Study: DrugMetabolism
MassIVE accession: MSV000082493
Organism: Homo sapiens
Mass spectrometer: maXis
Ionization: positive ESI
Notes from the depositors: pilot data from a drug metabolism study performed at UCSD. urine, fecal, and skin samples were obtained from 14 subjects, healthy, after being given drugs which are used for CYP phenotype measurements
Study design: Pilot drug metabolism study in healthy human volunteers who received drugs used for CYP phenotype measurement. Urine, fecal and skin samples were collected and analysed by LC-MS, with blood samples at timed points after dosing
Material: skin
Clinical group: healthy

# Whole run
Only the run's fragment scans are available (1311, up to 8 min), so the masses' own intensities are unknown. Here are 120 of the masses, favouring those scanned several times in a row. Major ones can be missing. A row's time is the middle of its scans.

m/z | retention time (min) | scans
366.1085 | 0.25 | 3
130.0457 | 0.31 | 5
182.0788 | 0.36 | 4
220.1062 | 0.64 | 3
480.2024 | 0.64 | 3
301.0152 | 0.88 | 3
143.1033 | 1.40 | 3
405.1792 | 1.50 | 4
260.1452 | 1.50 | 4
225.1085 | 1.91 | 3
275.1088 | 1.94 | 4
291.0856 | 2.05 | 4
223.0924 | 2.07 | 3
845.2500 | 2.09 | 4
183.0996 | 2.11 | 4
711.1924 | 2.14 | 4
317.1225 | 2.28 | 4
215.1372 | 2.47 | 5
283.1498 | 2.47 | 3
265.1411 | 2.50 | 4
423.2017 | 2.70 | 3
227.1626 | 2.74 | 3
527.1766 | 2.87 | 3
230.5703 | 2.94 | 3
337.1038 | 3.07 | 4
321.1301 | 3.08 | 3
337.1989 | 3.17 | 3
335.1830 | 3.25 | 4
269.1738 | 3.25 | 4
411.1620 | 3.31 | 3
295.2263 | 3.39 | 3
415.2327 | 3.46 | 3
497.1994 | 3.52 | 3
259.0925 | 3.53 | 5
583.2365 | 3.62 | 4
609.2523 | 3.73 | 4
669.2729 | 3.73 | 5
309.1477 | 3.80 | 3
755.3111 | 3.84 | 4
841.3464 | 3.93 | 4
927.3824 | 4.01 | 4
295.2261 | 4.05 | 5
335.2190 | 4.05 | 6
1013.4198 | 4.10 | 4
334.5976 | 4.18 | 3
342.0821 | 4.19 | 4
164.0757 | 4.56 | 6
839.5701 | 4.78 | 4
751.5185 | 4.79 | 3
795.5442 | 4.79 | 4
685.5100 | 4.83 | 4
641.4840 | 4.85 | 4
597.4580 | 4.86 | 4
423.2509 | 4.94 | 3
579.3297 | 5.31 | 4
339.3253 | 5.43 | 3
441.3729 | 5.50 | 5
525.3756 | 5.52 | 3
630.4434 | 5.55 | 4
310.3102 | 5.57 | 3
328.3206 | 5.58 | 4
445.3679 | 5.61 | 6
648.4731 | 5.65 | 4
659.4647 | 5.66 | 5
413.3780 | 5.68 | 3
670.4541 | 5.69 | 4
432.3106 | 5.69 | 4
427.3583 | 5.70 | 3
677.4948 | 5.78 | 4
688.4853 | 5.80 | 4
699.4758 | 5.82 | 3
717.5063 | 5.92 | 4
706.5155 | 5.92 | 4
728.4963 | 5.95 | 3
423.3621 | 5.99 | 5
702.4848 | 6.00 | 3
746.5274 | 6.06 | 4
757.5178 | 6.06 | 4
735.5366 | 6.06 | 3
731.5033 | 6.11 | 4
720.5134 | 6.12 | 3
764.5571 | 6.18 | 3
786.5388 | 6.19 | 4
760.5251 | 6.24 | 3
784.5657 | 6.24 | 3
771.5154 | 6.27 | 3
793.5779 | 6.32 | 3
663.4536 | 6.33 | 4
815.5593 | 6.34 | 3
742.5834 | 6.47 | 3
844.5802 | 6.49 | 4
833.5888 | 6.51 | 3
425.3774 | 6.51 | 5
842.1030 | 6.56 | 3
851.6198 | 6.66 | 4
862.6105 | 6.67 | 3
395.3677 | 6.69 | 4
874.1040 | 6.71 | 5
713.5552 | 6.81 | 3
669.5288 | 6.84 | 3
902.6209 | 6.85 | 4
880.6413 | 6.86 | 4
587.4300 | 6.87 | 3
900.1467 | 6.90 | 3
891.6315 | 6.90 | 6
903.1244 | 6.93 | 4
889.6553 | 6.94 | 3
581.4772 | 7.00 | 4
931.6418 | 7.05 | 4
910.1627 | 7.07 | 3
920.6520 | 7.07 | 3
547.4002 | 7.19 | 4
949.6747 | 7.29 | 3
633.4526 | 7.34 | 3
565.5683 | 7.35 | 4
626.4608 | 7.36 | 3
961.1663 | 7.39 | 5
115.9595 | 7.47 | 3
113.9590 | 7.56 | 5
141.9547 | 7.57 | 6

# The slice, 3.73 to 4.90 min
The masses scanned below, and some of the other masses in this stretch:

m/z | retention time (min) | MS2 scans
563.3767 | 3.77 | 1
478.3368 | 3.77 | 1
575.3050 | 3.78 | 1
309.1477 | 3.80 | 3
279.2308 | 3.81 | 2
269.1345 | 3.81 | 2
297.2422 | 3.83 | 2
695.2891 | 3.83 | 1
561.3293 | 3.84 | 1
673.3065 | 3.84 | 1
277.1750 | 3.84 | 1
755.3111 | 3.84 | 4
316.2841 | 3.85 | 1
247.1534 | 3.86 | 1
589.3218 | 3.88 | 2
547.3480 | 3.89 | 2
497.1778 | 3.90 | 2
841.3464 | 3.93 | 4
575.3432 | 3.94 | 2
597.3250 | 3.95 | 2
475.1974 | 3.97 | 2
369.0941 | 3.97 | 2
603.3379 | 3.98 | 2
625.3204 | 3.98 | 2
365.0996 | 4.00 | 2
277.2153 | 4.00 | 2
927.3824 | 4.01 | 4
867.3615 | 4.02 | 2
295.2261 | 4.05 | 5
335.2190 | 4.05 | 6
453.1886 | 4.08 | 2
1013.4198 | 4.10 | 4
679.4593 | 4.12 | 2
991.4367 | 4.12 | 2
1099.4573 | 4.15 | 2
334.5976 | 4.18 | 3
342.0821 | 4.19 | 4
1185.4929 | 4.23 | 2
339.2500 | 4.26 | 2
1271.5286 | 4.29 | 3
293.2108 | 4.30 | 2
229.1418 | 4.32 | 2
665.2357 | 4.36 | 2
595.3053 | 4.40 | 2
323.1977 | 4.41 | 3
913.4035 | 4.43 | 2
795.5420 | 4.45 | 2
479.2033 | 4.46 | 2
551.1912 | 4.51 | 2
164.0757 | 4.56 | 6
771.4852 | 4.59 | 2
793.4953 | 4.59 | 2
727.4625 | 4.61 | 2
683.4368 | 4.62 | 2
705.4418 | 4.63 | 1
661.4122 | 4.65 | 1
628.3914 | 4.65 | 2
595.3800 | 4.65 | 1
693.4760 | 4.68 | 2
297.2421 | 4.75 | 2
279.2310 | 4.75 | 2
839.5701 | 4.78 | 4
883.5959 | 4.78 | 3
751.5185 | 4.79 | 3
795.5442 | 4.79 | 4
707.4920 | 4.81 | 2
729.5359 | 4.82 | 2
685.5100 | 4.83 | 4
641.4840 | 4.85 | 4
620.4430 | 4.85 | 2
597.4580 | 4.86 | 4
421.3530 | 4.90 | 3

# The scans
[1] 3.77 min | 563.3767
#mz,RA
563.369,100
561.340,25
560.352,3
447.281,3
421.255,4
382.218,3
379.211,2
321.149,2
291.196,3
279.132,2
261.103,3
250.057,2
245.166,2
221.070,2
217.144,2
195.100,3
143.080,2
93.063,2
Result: Best ion formula, uncertain: C27H56NaO10+. Another ion of the same compound would help confirm this.

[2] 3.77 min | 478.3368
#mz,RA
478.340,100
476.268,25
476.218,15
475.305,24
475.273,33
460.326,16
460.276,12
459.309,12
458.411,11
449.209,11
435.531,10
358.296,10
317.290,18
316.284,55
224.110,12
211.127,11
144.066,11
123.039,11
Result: Best ion formula, uncertain: C24H48NO8+. A better scan would help confirm this.

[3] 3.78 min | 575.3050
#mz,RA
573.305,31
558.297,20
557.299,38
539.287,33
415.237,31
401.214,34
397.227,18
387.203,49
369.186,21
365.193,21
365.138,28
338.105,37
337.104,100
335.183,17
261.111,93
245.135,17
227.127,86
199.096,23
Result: Ion formula C28H47O12+; adduct and structure open. Likely class: Glycerolipids. A better scan would help confirm this.
Assigned peaks:
199.096 C10H15O4+
227.127 C12H19O4+
245.135 C12H21O5+
261.111 C15H17O4+
335.183 C19H27O5+
365.193 C20H29O6+
369.186 C19H29O7+
387.203 C19H31O8+ (C9H16O4 lost)
401.214 C20H33O8+ (C8H14O4 lost)
539.287 C28H43O10+ (2 H2O lost)

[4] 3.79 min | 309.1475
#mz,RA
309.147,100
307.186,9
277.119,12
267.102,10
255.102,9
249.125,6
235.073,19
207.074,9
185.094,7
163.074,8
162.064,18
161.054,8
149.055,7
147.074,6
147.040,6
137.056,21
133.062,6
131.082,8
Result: Best ion formula, uncertain: C20H21O3+. A better scan would help confirm this.

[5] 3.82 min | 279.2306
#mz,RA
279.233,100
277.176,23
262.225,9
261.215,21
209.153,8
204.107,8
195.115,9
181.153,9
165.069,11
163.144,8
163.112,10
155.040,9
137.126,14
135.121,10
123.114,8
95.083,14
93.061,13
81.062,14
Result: Best ion formula, uncertain: C18H31O2+. A better scan would help confirm this.

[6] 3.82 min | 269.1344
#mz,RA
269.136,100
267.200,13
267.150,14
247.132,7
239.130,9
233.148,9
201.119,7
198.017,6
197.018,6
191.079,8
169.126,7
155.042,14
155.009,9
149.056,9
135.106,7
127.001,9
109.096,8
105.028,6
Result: Best ion formula, uncertain: C12H22NaO5+. Another ion of the same compound would help confirm this.

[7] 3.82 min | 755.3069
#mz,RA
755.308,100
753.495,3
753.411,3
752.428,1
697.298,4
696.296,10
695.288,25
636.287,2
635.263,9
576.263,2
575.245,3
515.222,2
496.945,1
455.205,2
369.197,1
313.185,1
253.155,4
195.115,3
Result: Best ion formula, uncertain: C34H52NaO17+.
Assigned peaks:
313.185 C13H29O8+
515.222 C26H36NaO9+
575.245 C28H40NaO11+ (C6H12O6 lost)
755.308 C34H52NaO17+ (precursor)

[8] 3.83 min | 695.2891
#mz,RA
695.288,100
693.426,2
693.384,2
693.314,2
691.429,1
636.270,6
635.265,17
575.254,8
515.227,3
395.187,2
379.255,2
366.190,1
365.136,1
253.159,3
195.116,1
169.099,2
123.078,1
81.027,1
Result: Best ion formula, uncertain: C32H48NaO15+.
Assigned peaks:
195.116 C15H15+
253.159 C18H21O+
379.255 C24H36NaO2+
635.265 C30H44NaO13+ (C2H4O2 lost)
695.288 C32H48NaO15+ (precursor)

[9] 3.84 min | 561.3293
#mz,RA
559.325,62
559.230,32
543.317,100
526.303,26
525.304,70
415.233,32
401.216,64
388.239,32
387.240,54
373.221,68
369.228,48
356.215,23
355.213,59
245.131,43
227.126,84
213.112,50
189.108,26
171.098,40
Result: Best ion formula, uncertain: C28H49O11+.
Assigned peaks:
213.112 C11H17O4+
227.126 C12H19O4+
245.131 C19H17+
355.213 C19H31O6+
369.228 C20H33O6+ (C8H16O5 lost)
373.221 C19H33O7+ (C9H16O4 lost)
387.240 C20H35O7+ (C8H14O4 lost)
401.216 C20H33O8+ (C8H16O3 lost)
415.233 C21H35O8+ (C7H14O3 lost)
525.304 C28H45O9+ (2 H2O lost)
543.317 C28H47O10+ (H2O lost)

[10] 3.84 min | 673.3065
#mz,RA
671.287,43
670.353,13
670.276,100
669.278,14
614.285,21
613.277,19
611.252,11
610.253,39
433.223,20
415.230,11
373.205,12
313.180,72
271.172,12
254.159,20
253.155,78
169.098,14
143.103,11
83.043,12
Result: Best ion formula, uncertain: C32H49O15+.
Assigned peaks:
253.155 C18H21O+
313.180 C20H25O3+
373.205 C15H33O10+
415.230 C21H35O8+
613.277 C30H45O13+ (C2H4O2 lost)

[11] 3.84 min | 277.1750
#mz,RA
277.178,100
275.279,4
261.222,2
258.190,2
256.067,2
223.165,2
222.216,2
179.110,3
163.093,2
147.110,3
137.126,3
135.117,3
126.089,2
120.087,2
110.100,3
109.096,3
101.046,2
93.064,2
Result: Best ion formula, uncertain: C15H26NaO3+. A better scan would help confirm this.

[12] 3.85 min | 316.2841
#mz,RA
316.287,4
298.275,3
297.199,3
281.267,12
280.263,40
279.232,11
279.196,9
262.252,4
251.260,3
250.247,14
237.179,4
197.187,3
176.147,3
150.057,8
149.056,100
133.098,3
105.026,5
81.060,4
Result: Best ion formula, uncertain: C18H38NO3+. Much of the strong signal is not assigned to this ion.

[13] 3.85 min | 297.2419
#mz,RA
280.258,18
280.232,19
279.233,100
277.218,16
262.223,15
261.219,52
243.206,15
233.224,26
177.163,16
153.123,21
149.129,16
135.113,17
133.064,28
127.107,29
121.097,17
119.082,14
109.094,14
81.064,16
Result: Ion formula C18H33O3+; adduct and structure open.

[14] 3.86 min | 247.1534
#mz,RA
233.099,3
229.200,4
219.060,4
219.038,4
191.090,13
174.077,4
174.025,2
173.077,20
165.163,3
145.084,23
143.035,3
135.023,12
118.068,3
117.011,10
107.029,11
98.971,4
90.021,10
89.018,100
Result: Best ion formula, uncertain: C12H23O5+. A better scan would help confirm this. Much of the strong signal is not assigned to this ion.

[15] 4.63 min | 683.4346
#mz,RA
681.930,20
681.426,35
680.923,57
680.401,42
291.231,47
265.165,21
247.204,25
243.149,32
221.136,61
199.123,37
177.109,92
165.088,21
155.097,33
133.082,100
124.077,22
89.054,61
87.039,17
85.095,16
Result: By mass alone: 124.077 C7H10NO+. No confident formula. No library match.

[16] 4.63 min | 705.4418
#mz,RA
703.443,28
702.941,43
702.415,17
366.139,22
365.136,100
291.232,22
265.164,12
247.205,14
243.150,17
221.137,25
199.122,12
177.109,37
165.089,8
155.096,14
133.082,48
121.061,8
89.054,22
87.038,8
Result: Best ion formula, uncertain: C36H65O13+.

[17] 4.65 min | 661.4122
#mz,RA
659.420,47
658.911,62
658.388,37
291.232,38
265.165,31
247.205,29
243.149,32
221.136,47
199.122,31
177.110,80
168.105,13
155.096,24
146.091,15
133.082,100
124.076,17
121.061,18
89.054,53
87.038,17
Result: By mass alone: 124.076 C7H10NO+. No confident formula. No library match.

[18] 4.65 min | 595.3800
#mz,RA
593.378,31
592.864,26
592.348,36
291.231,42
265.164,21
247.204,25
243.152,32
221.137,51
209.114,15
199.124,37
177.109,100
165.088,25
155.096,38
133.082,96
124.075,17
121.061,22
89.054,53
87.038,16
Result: Best ion formula, uncertain: C31H56NaO9+. A better scan would help confirm this.

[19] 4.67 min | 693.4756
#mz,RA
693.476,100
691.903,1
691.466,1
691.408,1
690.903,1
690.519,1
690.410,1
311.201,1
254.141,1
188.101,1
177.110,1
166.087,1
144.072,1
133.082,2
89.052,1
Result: Best ion formula, uncertain: C34H70NaO12+. A better scan would help confirm this.

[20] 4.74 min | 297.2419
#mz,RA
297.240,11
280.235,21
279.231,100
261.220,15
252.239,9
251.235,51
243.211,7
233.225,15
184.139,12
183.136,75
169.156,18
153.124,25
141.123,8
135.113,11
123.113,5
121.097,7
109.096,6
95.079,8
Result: Ion C18H33O3+, likely [M+H]+ of C18H32O3; structure open.
Assigned peaks:
183.136 C11H19O2+ (C7H14O lost)
233.225 C17H29+ (CH2O2 + H2O lost)
243.211 C18H27+ (3 H2O lost)
251.235 C17H31O+ (CH2O2 lost)
261.220 C18H29O+ (2 H2O lost)
279.231 C18H31O2+ (H2O lost)
297.240 C18H33O3+ (precursor)

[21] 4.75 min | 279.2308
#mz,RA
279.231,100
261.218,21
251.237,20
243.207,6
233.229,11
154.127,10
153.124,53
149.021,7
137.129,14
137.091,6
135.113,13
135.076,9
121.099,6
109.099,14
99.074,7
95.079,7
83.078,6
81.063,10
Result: Appears at about the same time as scan 20, and the two masses fit one molecule, C18H32O3, as [M+H]+ there and [M+H-H2O]+ here. That would make the ion C18H31O2+.

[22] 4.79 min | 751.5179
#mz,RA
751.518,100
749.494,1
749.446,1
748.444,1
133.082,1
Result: Best ion formula, uncertain: C37H76NaO13+. Another ion of the same compound would help confirm this.

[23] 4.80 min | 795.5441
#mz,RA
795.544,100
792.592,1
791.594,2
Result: Best ion formula, uncertain: C39H80NaO14+. Another ion of the same compound would help confirm this.

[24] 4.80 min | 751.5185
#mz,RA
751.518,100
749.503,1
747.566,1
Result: Ion formula C37H76NaO13+; adduct and structure open. Another ion of the same compound would help confirm this.

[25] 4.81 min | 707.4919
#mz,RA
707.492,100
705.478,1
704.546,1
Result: Ion formula C35H72NaO12+; adduct and structure open. Another ion of the same compound would help confirm this.

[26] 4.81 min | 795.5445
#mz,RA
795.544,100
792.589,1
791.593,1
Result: Best ion formula, uncertain: C39H80NaO14+. Another ion of the same compound would help confirm this.

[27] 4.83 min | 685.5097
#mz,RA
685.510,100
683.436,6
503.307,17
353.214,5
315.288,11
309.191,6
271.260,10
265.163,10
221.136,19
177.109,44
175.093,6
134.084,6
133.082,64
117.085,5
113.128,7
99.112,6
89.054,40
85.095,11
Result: Best ion formula, uncertain: C35H73O12+.

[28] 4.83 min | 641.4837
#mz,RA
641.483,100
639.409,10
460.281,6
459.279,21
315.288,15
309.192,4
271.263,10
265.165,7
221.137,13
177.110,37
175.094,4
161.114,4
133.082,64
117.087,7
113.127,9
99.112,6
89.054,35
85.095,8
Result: Best ion formula, uncertain: C33H69O11+. A better scan would help confirm this.

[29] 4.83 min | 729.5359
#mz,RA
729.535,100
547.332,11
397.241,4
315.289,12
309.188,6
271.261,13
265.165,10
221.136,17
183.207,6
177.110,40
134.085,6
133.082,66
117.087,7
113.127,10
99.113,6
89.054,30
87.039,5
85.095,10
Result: Ion C37H77O13+, likely [M+H]+ of C37H76O13; structure open.

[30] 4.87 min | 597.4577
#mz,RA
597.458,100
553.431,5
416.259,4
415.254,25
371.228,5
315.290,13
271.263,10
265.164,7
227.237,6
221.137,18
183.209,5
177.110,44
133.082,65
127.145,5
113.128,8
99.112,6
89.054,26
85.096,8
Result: Ion C31H65O10+, likely [M+H]+ of C31H64O10; structure open. Likely class: Organooxygen compounds.
Possible structures for C31H64O10 [M+H]+ (probability):
CCCCCCCCCCCCCOCCOCCOCCOCCOCCOCCOCCOCCOCCO, p=0.35
CCCCCCCCCCC(C)COCCOCCOCCOCCOCCOCCOCCOCCOCCO, p=0.04
CC(C)CCCCCCCCCCOCCOCCOCCOCCOCCOCCOCCOCCOCCO, p=0.04
CCCCCCCC(CCCCC)OCCOCCOCCOCCOCCOCCOCCOCCOCCO, p=0.03
something else, p=0.54
Assigned peaks:
177.110 C8H17O4+
183.209 C13H27+
221.137 C10H21O5+
227.237 C15H31O+
265.164 C12H25O6+
271.263 C17H35O2+
315.290 C19H39O3+
371.228 C16H35O9+
415.254 C18H39O10+ (C13H26 lost)
553.431 C29H61O9+ (C2H4O lost)
597.458 C31H65O10+ (precursor)

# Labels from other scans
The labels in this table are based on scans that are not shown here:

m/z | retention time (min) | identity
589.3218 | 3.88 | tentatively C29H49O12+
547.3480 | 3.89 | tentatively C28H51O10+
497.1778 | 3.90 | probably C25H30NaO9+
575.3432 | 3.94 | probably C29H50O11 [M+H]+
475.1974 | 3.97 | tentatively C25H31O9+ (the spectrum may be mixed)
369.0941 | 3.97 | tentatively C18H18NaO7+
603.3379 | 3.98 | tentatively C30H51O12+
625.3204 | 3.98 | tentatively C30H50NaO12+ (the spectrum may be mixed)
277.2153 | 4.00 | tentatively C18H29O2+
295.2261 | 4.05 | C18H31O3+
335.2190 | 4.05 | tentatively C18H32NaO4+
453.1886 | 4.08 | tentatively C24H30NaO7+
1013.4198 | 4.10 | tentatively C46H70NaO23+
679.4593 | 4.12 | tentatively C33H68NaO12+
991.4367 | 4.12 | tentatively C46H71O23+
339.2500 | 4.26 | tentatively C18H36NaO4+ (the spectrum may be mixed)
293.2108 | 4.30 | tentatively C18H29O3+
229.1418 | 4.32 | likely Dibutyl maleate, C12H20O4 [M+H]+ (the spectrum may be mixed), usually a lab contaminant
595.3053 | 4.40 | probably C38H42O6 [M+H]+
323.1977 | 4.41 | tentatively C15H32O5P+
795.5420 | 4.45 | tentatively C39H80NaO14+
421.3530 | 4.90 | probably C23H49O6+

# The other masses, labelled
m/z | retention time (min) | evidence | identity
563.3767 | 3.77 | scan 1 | tentatively C27H56NaO10+
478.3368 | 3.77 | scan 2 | tentatively C24H48NO8+
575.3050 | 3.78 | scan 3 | probably C28H47O12+
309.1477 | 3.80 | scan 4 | tentatively C20H21O3+
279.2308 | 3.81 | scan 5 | tentatively C18H31O2+
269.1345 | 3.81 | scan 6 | tentatively C12H22NaO5+
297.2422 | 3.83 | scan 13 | probably C18H33O3+
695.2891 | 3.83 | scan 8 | tentatively C32H48NaO15+
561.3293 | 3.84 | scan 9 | tentatively C28H49O11+
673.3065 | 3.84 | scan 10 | tentatively C32H49O15+
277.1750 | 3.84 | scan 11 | tentatively C15H26NaO3+
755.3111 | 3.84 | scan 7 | tentatively C34H52NaO17+
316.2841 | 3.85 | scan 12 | tentatively C18H38NO3+ (the spectrum may be mixed)
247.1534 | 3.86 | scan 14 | tentatively C12H23O5+ (the spectrum may be mixed)
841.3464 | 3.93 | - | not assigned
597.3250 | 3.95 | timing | probably [M+Na]+ of the molecule that gives 575.3432 (C29H50O11)
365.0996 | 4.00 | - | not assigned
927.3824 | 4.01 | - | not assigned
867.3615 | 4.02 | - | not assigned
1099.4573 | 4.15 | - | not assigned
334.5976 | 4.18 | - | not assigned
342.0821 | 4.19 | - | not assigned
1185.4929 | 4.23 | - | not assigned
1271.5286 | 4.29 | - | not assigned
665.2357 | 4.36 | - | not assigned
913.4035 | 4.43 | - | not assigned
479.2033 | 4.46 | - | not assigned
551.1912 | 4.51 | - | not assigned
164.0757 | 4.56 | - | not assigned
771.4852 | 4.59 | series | likely a PEG-type polymer or detergent, in a series 44.026 Da apart in neutral mass
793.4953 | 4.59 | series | likely a PEG-type polymer or detergent, in a series 44.026 Da apart in neutral mass
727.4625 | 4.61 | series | likely a PEG-type polymer or detergent, in a series 44.026 Da apart in neutral mass
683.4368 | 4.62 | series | likely a PEG-type polymer or detergent, in a series 44.026 Da apart in neutral mass
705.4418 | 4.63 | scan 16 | tentatively C36H65O13+
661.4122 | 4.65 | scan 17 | not assigned
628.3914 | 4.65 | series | likely a PEG-type polymer or detergent, in a series 44.026 Da apart in neutral mass
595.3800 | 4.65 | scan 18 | tentatively C31H56NaO9+, in a PEG-type series, so probably a contaminant
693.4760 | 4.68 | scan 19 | tentatively C34H70NaO12+
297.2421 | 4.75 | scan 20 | probably C18H32O3 [M+H]+
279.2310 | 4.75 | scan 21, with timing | probably [M+H-H2O]+ of the molecule that gives 297.2421 (C18H32O3)
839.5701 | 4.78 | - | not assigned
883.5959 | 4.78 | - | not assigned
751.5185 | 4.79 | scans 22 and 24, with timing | probably [M+Na]+ of the molecule that gives 729.5359 (C37H76O13)
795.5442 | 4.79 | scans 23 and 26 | tentatively C39H80NaO14+
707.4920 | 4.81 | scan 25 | probably C35H72NaO12+
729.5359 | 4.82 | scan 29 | probably C37H76O13 [M+H]+
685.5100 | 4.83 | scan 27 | tentatively C35H73O12+
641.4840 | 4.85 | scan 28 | tentatively C33H69O11+
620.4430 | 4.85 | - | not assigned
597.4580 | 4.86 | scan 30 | probably C31H64O10 [M+H]+

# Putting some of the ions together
- At 3.94 min, 2 masses probably come from one molecule, C29H50O11: 575.3432 [M+H]+ and 597.3250 [M+Na]+.
- At 4.75 min, 2 masses probably come from one molecule, C18H32O3: 297.2421 [M+H]+ and 279.2310 [M+H-H2O]+.
- At 4.82 min, 2 masses probably come from one molecule, C37H76O13: 729.5359 [M+H]+ and 751.5185 [M+Na]+.